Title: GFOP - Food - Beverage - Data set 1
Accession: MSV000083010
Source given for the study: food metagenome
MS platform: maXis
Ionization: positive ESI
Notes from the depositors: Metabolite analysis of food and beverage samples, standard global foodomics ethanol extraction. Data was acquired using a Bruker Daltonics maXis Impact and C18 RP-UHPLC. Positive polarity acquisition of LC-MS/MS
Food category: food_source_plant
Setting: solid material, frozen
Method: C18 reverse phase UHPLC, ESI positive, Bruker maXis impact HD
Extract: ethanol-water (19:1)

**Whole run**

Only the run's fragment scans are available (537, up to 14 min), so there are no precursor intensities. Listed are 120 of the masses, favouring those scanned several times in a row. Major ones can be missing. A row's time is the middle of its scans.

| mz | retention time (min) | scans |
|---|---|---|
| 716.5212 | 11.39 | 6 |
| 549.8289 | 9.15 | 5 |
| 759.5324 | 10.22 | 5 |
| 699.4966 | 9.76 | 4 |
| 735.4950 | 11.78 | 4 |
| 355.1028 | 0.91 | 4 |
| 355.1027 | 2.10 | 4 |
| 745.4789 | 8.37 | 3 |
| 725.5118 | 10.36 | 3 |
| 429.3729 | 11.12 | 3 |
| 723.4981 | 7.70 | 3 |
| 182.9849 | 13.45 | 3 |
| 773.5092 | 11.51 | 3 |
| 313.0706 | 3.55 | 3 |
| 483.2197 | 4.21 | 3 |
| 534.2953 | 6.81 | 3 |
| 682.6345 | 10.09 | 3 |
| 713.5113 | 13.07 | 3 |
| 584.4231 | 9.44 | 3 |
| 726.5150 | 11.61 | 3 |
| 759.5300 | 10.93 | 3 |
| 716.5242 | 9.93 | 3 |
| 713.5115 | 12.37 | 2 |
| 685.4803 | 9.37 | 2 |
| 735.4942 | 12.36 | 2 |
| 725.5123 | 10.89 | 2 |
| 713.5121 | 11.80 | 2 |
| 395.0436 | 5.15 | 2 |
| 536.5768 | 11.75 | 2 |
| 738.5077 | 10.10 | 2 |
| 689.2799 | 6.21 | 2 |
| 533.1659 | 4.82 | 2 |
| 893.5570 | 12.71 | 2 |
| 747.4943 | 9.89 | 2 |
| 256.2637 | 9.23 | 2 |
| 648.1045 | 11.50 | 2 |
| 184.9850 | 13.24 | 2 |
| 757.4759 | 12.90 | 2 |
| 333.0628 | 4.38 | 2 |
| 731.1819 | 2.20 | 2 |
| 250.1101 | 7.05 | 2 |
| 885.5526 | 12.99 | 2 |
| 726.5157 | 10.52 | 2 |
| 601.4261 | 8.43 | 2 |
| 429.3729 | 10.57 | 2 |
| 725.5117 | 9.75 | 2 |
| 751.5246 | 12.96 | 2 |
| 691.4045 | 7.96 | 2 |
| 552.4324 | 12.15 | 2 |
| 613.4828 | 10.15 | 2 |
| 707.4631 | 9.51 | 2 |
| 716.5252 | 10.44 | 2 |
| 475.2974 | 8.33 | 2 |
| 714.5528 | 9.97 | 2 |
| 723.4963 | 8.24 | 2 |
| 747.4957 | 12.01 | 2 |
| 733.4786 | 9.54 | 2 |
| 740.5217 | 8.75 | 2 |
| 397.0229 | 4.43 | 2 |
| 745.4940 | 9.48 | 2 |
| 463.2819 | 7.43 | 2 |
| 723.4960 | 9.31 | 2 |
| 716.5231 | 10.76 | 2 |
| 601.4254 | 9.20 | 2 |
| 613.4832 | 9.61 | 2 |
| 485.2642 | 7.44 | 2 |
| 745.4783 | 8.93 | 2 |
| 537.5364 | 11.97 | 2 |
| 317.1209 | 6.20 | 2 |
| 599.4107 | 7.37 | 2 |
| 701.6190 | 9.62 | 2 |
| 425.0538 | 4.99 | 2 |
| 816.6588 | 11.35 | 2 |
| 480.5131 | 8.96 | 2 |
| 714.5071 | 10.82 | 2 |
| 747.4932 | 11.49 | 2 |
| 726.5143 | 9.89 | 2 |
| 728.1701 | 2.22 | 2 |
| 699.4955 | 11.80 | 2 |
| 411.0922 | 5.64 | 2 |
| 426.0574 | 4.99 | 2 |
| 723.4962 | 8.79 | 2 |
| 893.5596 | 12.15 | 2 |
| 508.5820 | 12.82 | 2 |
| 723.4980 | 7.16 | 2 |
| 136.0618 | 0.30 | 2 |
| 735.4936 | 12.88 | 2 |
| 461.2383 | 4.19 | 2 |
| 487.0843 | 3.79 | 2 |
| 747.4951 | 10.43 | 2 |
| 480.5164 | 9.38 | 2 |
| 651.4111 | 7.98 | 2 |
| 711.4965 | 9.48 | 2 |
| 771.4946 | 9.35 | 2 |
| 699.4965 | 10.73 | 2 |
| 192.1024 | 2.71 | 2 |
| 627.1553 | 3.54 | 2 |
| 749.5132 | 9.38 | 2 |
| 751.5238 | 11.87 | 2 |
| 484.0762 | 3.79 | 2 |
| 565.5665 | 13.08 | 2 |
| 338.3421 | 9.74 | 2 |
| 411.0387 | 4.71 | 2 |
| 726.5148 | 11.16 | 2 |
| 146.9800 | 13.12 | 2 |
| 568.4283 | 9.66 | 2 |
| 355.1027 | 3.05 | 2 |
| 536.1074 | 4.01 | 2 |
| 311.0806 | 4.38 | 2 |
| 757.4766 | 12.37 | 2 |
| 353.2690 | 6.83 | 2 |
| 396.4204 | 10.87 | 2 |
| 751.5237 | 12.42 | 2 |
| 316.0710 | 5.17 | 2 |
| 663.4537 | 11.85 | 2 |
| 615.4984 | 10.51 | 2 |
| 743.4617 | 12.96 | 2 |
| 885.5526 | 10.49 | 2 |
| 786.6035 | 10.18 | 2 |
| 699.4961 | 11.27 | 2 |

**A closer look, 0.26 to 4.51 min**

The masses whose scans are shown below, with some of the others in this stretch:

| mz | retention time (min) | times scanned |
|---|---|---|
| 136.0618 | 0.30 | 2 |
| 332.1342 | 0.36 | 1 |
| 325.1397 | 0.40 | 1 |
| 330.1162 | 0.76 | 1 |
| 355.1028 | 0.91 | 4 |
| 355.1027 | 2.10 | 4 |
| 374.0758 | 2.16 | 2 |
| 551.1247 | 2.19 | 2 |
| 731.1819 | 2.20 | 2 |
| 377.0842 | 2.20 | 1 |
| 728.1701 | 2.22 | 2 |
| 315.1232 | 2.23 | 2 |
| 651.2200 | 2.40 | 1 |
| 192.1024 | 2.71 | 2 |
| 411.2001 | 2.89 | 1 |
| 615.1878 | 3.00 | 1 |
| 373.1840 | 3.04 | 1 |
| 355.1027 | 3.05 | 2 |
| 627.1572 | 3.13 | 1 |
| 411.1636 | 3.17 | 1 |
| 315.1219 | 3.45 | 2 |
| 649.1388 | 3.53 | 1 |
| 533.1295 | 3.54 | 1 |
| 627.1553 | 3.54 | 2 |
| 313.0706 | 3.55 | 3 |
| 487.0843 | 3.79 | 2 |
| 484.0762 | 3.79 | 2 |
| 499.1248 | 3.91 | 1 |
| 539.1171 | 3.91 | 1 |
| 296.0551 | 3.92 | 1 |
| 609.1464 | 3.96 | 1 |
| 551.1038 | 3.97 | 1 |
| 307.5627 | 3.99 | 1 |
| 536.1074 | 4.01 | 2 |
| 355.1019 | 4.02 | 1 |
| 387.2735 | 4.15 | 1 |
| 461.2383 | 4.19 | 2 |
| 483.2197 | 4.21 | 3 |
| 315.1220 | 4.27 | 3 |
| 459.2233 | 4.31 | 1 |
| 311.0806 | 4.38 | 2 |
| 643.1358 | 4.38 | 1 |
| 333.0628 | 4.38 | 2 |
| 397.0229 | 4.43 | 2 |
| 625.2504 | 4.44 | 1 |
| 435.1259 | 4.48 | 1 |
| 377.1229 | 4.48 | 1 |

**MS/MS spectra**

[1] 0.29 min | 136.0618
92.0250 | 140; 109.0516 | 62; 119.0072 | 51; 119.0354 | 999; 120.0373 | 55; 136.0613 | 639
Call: The ion is C5H6N5+. Confidence 1.00.
Peak assignments: 92.0250 C4H2N3+ (CH4N2 lost) | 109.0516 C4H5N4+ (HCN lost) | 119.0354 C5H3N4+ (NH3 lost) | 136.0613 C5H6N5+ precursor

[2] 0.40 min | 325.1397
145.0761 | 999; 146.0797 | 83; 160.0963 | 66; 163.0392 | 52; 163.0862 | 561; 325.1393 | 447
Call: Likely formula C15H20N2O6 ([M+H]+, ion C15H21N2O6+). Confidence 0.97.
Peak assignments: 145.0761 C9H9N2+ | 160.0963 C7H14NO3+ | 163.0392 C9H7O3+ | 163.0862 C9H11N2O+ | 325.1393 C15H21N2O6+ precursor

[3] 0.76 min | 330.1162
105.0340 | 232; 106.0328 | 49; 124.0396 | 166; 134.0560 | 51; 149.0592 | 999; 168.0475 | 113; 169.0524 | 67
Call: Likely formula C18H19NO3S ([M+H]+, ion C18H20NO3S+). Confidence 0.71. Class: Benzodioxanes.
Peak assignments: 105.0340 C7H5O+ | 106.0328 C3H8NOS+ | 124.0396 C6H6NO2+ | 149.0592 C9H9O2+ | 168.0475 C8H10NOS+

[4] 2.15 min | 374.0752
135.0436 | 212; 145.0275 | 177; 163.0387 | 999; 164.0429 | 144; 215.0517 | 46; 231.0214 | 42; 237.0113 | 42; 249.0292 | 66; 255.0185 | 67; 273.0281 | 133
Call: No formula scored well. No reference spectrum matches.

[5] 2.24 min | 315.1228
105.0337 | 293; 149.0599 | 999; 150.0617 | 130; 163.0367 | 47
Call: Tentatively Diethylene glycol dibenzoate, O=C(OCCOCCOC(=O)c1ccccc1)c1ccccc1 (C18H18O5, [M+H]+). Confidence 0.69.
Possible structures for C18H18O5 [M+H]+ (probability): Diethylene glycol dibenzoate, O=C(OCCOCCOC(=O)c1ccccc1)c1ccccc1: 0.69 | something else: 0.31
Peak assignments: 105.0337 C7H5O+ | 149.0599 C9H9O2+

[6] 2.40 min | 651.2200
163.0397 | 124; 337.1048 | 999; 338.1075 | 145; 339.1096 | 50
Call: Best ion formula, uncertain: C36H36NaO10+. Confidence 0.83.
Peak assignments: 163.0397 C9H7O3+ | 337.1048 C18H18NaO5+

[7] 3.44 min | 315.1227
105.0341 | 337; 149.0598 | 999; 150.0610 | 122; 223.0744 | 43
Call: Tentatively Diethylene glycol dibenzoate, O=C(OCCOCCOC(=O)c1ccccc1)c1ccccc1 (C18H18O5, [M+H]+). Confidence 0.69.
Possible structures for C18H18O5 [M+H]+ (probability): Diethylene glycol dibenzoate, O=C(OCCOCCOC(=O)c1ccccc1)c1ccccc1: 0.69 | something else: 0.31
Peak assignments: 105.0341 C7H5O+ | 149.0598 C9H9O2+ | 223.0744 C15H11O2+ (C3H8O3 lost)

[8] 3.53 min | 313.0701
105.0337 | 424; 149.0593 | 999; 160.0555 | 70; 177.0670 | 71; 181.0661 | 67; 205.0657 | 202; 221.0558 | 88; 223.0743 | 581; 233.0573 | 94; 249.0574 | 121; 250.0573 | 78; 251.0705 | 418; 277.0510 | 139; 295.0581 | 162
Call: Best ion formula, uncertain: C17H13O6+. May be an in-source fragment. Confidence 0.77.
Peak assignments: 105.0337 C7H5O+ | 149.0593 C9H9O2+ | 205.0657 C15H9O+ | 223.0743 C15H11O2+ (C2H2O4 lost) | 251.0705 C16H11O3+ (CH2O3 lost)

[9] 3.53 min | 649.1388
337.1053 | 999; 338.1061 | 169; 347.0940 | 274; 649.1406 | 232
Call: Tentatively q-Gal-glu, O=c1c(OC2OC(CO)C(O)C(O)C2O)c(-c2ccc(O)c(O)c2)oc2cc(OC3OC(CO)C(O)C(O)C3O)cc(O)c12 or a related isomer (C27H30O17, [M+Na]+). A better scan would help confirm this. Confidence 0.51.
Peak assignments: 337.1053 C18H18NaO5+ | 347.0940 C12H20NaO10+ | 649.1406 C27H30NaO17+ precursor

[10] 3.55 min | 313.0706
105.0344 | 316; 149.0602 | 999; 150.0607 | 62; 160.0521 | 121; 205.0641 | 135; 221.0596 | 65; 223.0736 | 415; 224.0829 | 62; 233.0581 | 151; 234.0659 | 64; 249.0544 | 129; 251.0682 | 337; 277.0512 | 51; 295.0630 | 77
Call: Best ion formula, uncertain: C17H13O6+. May be an in-source fragment. Confidence 0.83.
Peak assignments: 105.0344 C7H5O+ | 149.0602 C9H9O2+ | 160.0521 C10H8O2+• | 205.0641 C15H9O+ | 221.0596 C15H9O2+ (C2H4O4 lost) | 249.0544 C16H9O3+ (CH2O2 + H2O lost)

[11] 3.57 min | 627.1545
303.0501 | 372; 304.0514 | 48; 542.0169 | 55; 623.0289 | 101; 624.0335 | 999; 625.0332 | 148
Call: Comes out with scan 9, and the two masses fit one molecule, C27H30O17, as [M+Na]+ there and [M+H]+ here. That would make the ion C27H31O17+.

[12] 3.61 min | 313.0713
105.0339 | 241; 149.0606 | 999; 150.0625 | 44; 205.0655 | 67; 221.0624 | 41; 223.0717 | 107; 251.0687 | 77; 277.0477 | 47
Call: No formula scored well. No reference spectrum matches.

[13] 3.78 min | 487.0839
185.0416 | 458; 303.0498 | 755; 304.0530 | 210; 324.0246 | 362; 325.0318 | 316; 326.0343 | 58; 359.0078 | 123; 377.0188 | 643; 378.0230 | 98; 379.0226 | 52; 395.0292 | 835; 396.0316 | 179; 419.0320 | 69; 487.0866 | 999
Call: The ion is C21H20NaO12+.

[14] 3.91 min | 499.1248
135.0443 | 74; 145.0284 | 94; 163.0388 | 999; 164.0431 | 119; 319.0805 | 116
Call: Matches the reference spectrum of Isochlorogenic acid A. Formula C25H24O12, ion [M+H-H2O]+, structure c1(O)ccc(C=CC(=O)OC2CC(O)(C(=O)O)CC(OC(=O)C=Cc3ccc(O)c(O)c3)C2O)cc1O. Alternative with the same formula: Cynarin (O=C(C=Cc1ccc(O)c(O)c1)OC1CC(OC(=O)C=Cc2ccc(O)c(O)c2)(C(=O)O)CC(O)C1O).
Peak assignments: 135.0443 C8H7O2+ | 145.0284 C9H5O2+ | 163.0388 C9H7O3+ | 319.0805 C16H15O7+

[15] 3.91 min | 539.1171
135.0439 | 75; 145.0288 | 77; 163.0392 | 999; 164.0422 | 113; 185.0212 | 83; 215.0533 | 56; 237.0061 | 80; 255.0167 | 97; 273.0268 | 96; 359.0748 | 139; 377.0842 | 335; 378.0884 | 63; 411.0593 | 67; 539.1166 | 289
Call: Isochlorogenic acid A, O=C(C=Cc1ccc(O)c(O)c1)OC1CC(O)(C(=O)O)CC(OC(=O)C=Cc2ccc(O)c(O)c2)C1O or a close isomer (C25H24O12, [M+Na]+). Confidence 0.98.
Possible structures for C25H24O12 [M+Na]+ (probability): Isochlorogenic acid A, O=C(C=Cc1ccc(O)c(O)c1)OC1CC(O)(C(=O)O)CC(OC(=O)C=Cc2ccc(O)c(O)c2)C1O: 0.22 | O=C(C=Cc1ccc(O)c(O)c1)OC1CC(OC(=O)C=Cc2ccc(O)c(O)c2)C(O)C(O)(C(=O)O)C1: 0.12 | 1,4-Dicaffeoylquinic acid, O=C(C=Cc1ccc(O)c(O)c1)OC1C(O)CC(OC(=O)C=Cc2ccc(O)c(O)c2)(C(=O)O)CC1O: 0.09 | O=C(C=Cc1ccc(O)c(O)c1)OC1CCC(OC(=O)C=Cc2ccc(O)c(O)c2)(C(=O)O)C(O)C1O: 0.06 | O=C(C=Cc1ccc(O)c(O)c1)OC1CC(O)(C(=O)O)CC(O)C1OC(=O)C=Cc1cccc(O)c1O: 0.05 | something else: 0.46
Peak assignments: 135.0439 C8H7O2+ | 145.0288 C9H5O2+ | 163.0392 C9H7O3+ | 185.0212 C9H6NaO3+ | 215.0533 C7H12NaO6+ | 377.0842 C16H18NaO9+ | 539.1166 C25H24NaO12+ precursor

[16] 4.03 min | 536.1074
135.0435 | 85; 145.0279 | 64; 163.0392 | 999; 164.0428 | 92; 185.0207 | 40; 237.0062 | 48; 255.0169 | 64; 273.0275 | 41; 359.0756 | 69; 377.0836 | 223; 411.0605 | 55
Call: Ranked ion formulas (unconfirmed): C27H19N3NaO8+, score 0.12. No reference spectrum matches.

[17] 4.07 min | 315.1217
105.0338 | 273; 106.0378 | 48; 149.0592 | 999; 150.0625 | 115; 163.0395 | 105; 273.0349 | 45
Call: Tentatively Diethylene glycol dibenzoate, O=C(OCCOCCOC(=O)c1ccccc1)c1ccccc1 (C18H18O5, [M+H]+). Confidence 0.68.
Possible structures for C18H18O5 [M+H]+ (probability): Diethylene glycol dibenzoate, O=C(OCCOCCOC(=O)c1ccccc1)c1ccccc1: 0.68 | something else: 0.32
Peak assignments: 105.0338 C7H5O+ | 149.0592 C9H9O2+ | 163.0395 C9H7O3+

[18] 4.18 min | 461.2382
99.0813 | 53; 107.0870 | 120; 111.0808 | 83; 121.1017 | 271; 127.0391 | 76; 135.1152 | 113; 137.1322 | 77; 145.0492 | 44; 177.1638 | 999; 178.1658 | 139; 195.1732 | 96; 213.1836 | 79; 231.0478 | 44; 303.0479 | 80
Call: Best ion formula, uncertain: C22H37O10+. This ion alone may not settle the call. Confidence 0.69.
Peak assignments: 99.0813 C6H11O+ | 111.0808 C7H11O+ | 121.1017 C9H13+ | 127.0391 C6H7O3+ | 137.1322 C10H17+ | 145.0492 C6H9O4+ | 177.1638 C13H21+

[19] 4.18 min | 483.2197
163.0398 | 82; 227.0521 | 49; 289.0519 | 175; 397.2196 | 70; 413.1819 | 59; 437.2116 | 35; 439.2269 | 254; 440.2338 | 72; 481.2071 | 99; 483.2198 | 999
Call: Best ion formula, uncertain: C22H36NaO10+. A better scan would help confirm this.

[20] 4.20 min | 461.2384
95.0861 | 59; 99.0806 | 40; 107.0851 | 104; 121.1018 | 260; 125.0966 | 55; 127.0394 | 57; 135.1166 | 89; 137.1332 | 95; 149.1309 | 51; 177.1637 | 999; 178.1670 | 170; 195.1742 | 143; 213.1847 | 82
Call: The ion is C22H37O10+. Confidence 1.00.
Peak assignments: 95.0861 C7H11+ | 99.0806 C6H11O+ | 107.0851 C8H11+ | 121.1018 C9H13+ | 125.0966 C8H13O+ | 127.0394 C6H7O3+ | 135.1166 C10H15+ | 137.1332 C10H17+ | 177.1637 C13H21+ | 195.1742 C13H23O+ | 213.1847 C13H25O2+

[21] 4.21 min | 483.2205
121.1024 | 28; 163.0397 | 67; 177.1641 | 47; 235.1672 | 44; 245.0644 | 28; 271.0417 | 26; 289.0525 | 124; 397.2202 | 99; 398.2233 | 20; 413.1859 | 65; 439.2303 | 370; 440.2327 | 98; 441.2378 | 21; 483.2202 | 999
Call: Likely formula C22H36O10 ([M+Na]+, ion C22H36NaO10+). Confidence 0.99.
Peak assignments: 163.0397 C9H7O3+ | 177.1641 C13H21+ | 235.1672 C13H24NaO2+ | 271.0417 C9H12NaO8+ | 289.0525 C9H14NaO9+ | 397.2202 C19H34NaO7+ (C3H2O3 lost) | 439.2303 C21H36NaO8+ (CO2 lost) | 483.2202 C22H36NaO10+ precursor

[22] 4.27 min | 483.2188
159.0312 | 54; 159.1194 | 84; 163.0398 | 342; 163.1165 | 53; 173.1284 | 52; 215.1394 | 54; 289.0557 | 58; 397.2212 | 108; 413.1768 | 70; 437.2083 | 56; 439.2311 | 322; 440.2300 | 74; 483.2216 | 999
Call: Likely formula C22H36O10 ([M+Na]+, ion C22H36NaO10+). A better scan would help confirm this. Confidence 0.74.
Peak assignments: 163.0398 C9H7O3+ | 289.0557 C11H13O9+ | 397.2212 C21H33O7+ (CH3NaO3 lost) | 413.1768 C18H30NaO9+ (C4H6O lost) | 439.2311 C21H36NaO8+ (CO2 lost) | 483.2216 C22H36NaO10+ precursor

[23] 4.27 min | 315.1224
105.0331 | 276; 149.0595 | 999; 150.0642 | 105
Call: Tentatively Diethylene glycol dibenzoate, O=C(OCCOCCOC(=O)c1ccccc1)c1ccccc1 (C18H18O5, [M+H]+). Confidence 0.69.
Possible structures for C18H18O5 [M+H]+ (probability): Diethylene glycol dibenzoate, O=C(OCCOCCOC(=O)c1ccccc1)c1ccccc1: 0.69 | something else: 0.31
Peak assignments: 105.0331 C7H5O+ | 149.0595 C9H9O2+

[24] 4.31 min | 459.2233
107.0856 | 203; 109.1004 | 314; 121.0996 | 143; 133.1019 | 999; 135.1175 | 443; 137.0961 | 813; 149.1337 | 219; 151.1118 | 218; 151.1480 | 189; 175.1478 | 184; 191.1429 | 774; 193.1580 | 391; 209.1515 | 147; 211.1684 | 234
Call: Likely formula C22H34O10 ([M+H]+, ion C22H35O10+). Confidence 0.94.
Possible structures for C22H34O10 [M+H]+ (probability): CC1=CC(=O)CC(C)(C)C1CCC(C)OC1OC(COC(=O)CC(=O)O)C(O)C(O)C1O: 0.12 | something else: 0.88
Peak assignments: 107.0856 C8H11+ | 109.1004 C8H13+ | 133.1019 C10H13+ | 135.1175 C10H15+ | 137.0961 C9H13O+ | 151.1118 C10H15O+ | 151.1480 C11H19+ | 175.1478 C13H19+ | 191.1429 C13H19O+ | 193.1580 C13H21O+ | 211.1684 C13H23O2+

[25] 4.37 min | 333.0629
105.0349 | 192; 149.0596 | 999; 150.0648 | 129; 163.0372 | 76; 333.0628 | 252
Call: Likely Sulfadimethoxine, COc1cc(NS(=O)(=O)c2ccc(N)cc2)nc(OC)n1 (C12H14N4O4S, [M+Na]+). Confidence 0.74. Class: Benzene and substituted derivatives. This ion alone may not settle the call.
Peak assignments: 149.0596 C9H9O2+ | 163.0372 C7H8NaO3+ | 333.0628 C12H14N4NaO4S+ precursor

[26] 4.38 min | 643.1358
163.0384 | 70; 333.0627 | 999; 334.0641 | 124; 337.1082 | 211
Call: Comes out with scan 25, and together they fit one molecule, C12H14N4O4S, as [M+Na]+ there and [2M+Na]+ here. So this ion is probably C24H28N8NaO8S2+.
Peak assignments: 163.0384 C9H7O3+

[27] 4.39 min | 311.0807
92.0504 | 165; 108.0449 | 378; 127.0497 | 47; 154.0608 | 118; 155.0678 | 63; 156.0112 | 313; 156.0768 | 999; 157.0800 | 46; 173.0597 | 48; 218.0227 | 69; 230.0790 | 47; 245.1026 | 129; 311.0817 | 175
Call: Appears at about the same time as scan 25, and together they fit one molecule, C12H14N4O4S, as [M+Na]+ there and [M+H]+ here. Likely Sulfadimethoxine, COc1cc(NS(=O)(=O)c2ccc(N)cc2)nc(OC)n1 (C12H14N4O4S, [M+H]+). Confidence 0.79. Class: Benzene and substituted derivatives.
Possible structures for C12H14N4O4S [M+H]+ (probability): Sulfadimethoxine, COc1cc(NS(=O)(=O)c2ccc(N)cc2)nc(OC)n1: 0.79 | sulphamoprine, COc1cc(OC)nc(NS(=O)(=O)c2ccc(N)cc2)n1: 0.09 | Sulfadoxine, COc1ncnc(NS(=O)(=O)c2ccc(N)cc2)c1OC: 0.05 | something else: 0.07
Peak assignments: 92.0504 C6H6N+ | 108.0449 C6H6NO+ | 127.0497 C5H7N2O2+ | 154.0608 C6H8N3O2+ | 156.0112 C6H6NO2S+ | 156.0768 C6H10N3O2+ | 218.0227 C6H8N3O4S+ (C6H7N lost) | 245.1026 C12H13N4O2+ (H2O2S lost) | 311.0817 C12H15N4O4S+ precursor

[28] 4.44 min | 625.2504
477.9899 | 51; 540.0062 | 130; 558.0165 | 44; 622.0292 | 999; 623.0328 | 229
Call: Best ion formula, uncertain: C30H41O14+. Much of the strong signal is not assigned to this ion.

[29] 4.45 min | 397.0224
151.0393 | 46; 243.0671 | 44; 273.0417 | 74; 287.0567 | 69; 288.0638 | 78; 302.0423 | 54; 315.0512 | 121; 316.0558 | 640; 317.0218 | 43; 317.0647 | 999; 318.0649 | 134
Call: Likely formula C16H12O10S ([M+H]+, ion C16H13O10S+). Confidence 0.83. Class: Flavonoids.
Possible structures for C16H12O10S [M+H]+ (probability): Rhamnetin 3-O-sulfate, COc1cc(O)c2c(=O)c(OS(=O)(=O)O)c(-c3ccc(O)c(O)c3)oc2c1: 0.43 | COc1cc(O)c2c(=O)c(O)c(-c3ccc(O)c(OS(=O)(=O)O)c3)oc2c1 (in silico): 0.04 | something else: 0.53
Peak assignments: 151.0393 C8H7O3+ | 317.0647 C16H13O7+ (SO3 lost)

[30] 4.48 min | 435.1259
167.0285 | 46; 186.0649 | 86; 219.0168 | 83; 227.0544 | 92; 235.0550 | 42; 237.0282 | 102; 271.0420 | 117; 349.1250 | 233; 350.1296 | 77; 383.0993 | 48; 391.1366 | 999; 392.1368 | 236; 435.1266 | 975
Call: Likely formula C19H24O10 ([M+Na]+, ion C19H24NaO10+). Confidence 0.98.
Possible structures for C19H24O10 [M+Na]+ (probability): C=CCc1ccc(OC2OC(COC(=O)CC(=O)O)C(O)C(O)C2O)c(OC)c1: 0.34 | something else: 0.66
Peak assignments: 227.0544 C10H11O6+ | 271.0420 C9H12NaO8+ | 349.1250 C16H22NaO7+ (C3H2O3 lost) | 391.1366 C18H24NaO8+ (CO2 lost) | 435.1266 C19H24NaO10+ precursor

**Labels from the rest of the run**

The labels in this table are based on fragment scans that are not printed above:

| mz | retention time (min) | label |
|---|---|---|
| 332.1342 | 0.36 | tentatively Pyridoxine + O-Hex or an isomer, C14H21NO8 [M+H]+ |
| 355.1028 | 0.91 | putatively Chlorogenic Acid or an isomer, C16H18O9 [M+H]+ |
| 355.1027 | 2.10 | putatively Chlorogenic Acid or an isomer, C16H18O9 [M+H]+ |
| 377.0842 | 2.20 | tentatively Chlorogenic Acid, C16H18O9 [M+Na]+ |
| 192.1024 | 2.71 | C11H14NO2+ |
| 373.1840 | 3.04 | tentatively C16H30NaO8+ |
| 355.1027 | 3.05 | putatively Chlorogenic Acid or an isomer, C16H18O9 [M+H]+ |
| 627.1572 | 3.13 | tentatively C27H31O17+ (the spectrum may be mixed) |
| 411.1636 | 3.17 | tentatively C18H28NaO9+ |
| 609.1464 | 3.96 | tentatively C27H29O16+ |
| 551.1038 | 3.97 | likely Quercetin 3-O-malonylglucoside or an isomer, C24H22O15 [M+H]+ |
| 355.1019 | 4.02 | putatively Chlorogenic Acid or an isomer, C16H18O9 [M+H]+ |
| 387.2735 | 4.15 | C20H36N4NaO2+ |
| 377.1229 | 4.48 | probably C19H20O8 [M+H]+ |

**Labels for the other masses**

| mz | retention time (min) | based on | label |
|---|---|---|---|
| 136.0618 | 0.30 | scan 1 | C5H6N5+ |
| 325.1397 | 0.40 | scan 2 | probably C15H20N2O6 [M+H]+ |
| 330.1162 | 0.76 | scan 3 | probably C18H19NO3S [M+H]+ |
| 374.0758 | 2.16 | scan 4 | unknown |
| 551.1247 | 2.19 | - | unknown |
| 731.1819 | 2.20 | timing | probably [2M+Na]+ of the molecule that gives 377.0842 (tentatively Chlorogenic Acid) |
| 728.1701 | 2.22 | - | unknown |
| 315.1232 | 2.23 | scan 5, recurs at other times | tentatively Diethylene glycol dibenzoate, C18H18O5 [M+H]+, usually a lab contaminant (perhaps background, or a peak's tail) |
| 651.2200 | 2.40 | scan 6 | tentatively C36H36NaO10+ |
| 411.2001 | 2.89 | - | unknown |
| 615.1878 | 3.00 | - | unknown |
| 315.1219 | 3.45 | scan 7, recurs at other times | tentatively Diethylene glycol dibenzoate, C18H18O5 [M+H]+, usually a lab contaminant (perhaps background, or a peak's tail) |
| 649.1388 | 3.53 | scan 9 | tentatively q-Gal-glu or an isomer, C27H30O17 [M+Na]+ |
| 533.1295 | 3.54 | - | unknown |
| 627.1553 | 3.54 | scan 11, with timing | probably [M+H]+ of the molecule that gives 649.1388 (tentatively q-Gal-glu or an isomer) |
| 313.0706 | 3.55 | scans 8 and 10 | tentatively C17H13O6+ |
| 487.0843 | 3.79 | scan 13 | probably C21H20NaO12+ |
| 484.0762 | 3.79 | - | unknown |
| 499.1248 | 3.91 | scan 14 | putatively Isochlorogenic acid A or an isomer, C25H24O12 [M+H-H2O]+ |
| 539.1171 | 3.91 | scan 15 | Isochlorogenic acid A or an isomer, C25H24O12 [M+Na]+ |
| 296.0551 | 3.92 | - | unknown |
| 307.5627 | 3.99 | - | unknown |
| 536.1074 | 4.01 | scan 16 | unknown |
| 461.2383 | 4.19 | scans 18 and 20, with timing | probably [M+H]+ of the molecule that gives 483.2197 (C22H36O10) |
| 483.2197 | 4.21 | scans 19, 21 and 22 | probably C22H36O10 [M+Na]+ |
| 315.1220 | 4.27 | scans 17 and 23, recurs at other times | tentatively Diethylene glycol dibenzoate, C18H18O5 [M+H]+, usually a lab contaminant (perhaps background, or a peak's tail) |
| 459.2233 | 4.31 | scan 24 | probably C22H34O10 [M+H]+ |
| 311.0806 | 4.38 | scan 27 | likely Sulfadimethoxine, C12H14N4O4S [M+H]+, often an added standard |
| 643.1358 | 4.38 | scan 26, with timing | probably [2M+Na]+ of the molecule that gives 311.0806 (likely Sulfadimethoxine), often an added standard |
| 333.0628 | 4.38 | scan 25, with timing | probably [M+Na]+ of the molecule that gives 311.0806 (likely Sulfadimethoxine), often an added standard |
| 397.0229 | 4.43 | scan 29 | probably C16H12O10S [M+H]+ |
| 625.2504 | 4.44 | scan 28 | tentatively C30H41O14+ (the spectrum may be mixed) |
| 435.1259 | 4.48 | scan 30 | probably C19H24O10 [M+Na]+ |

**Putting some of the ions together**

- At 2.20 min, 2 masses probably come from one molecule, tentatively Chlorogenic Acid (C16H18O9): 377.0842 [M+Na]+ and 731.1819 [2M+Na]+.
- At 3.53 min, 2 masses probably come from one molecule, tentatively q-Gal-glu or an isomer (C27H30O17): 649.1388 [M+Na]+ and 627.1553 [M+H]+.
- At 4.21 min, 2 masses probably come from one molecule, C22H36O10: 483.2197 [M+Na]+ and 461.2383 [M+H]+.
- At 4.38 min, 3 masses probably come from one molecule, likely Sulfadimethoxine (C12H14N4O4S), often an added standard: 311.0806 [M+H]+, 333.0628 [M+Na]+ and 643.1358 [2M+Na]+.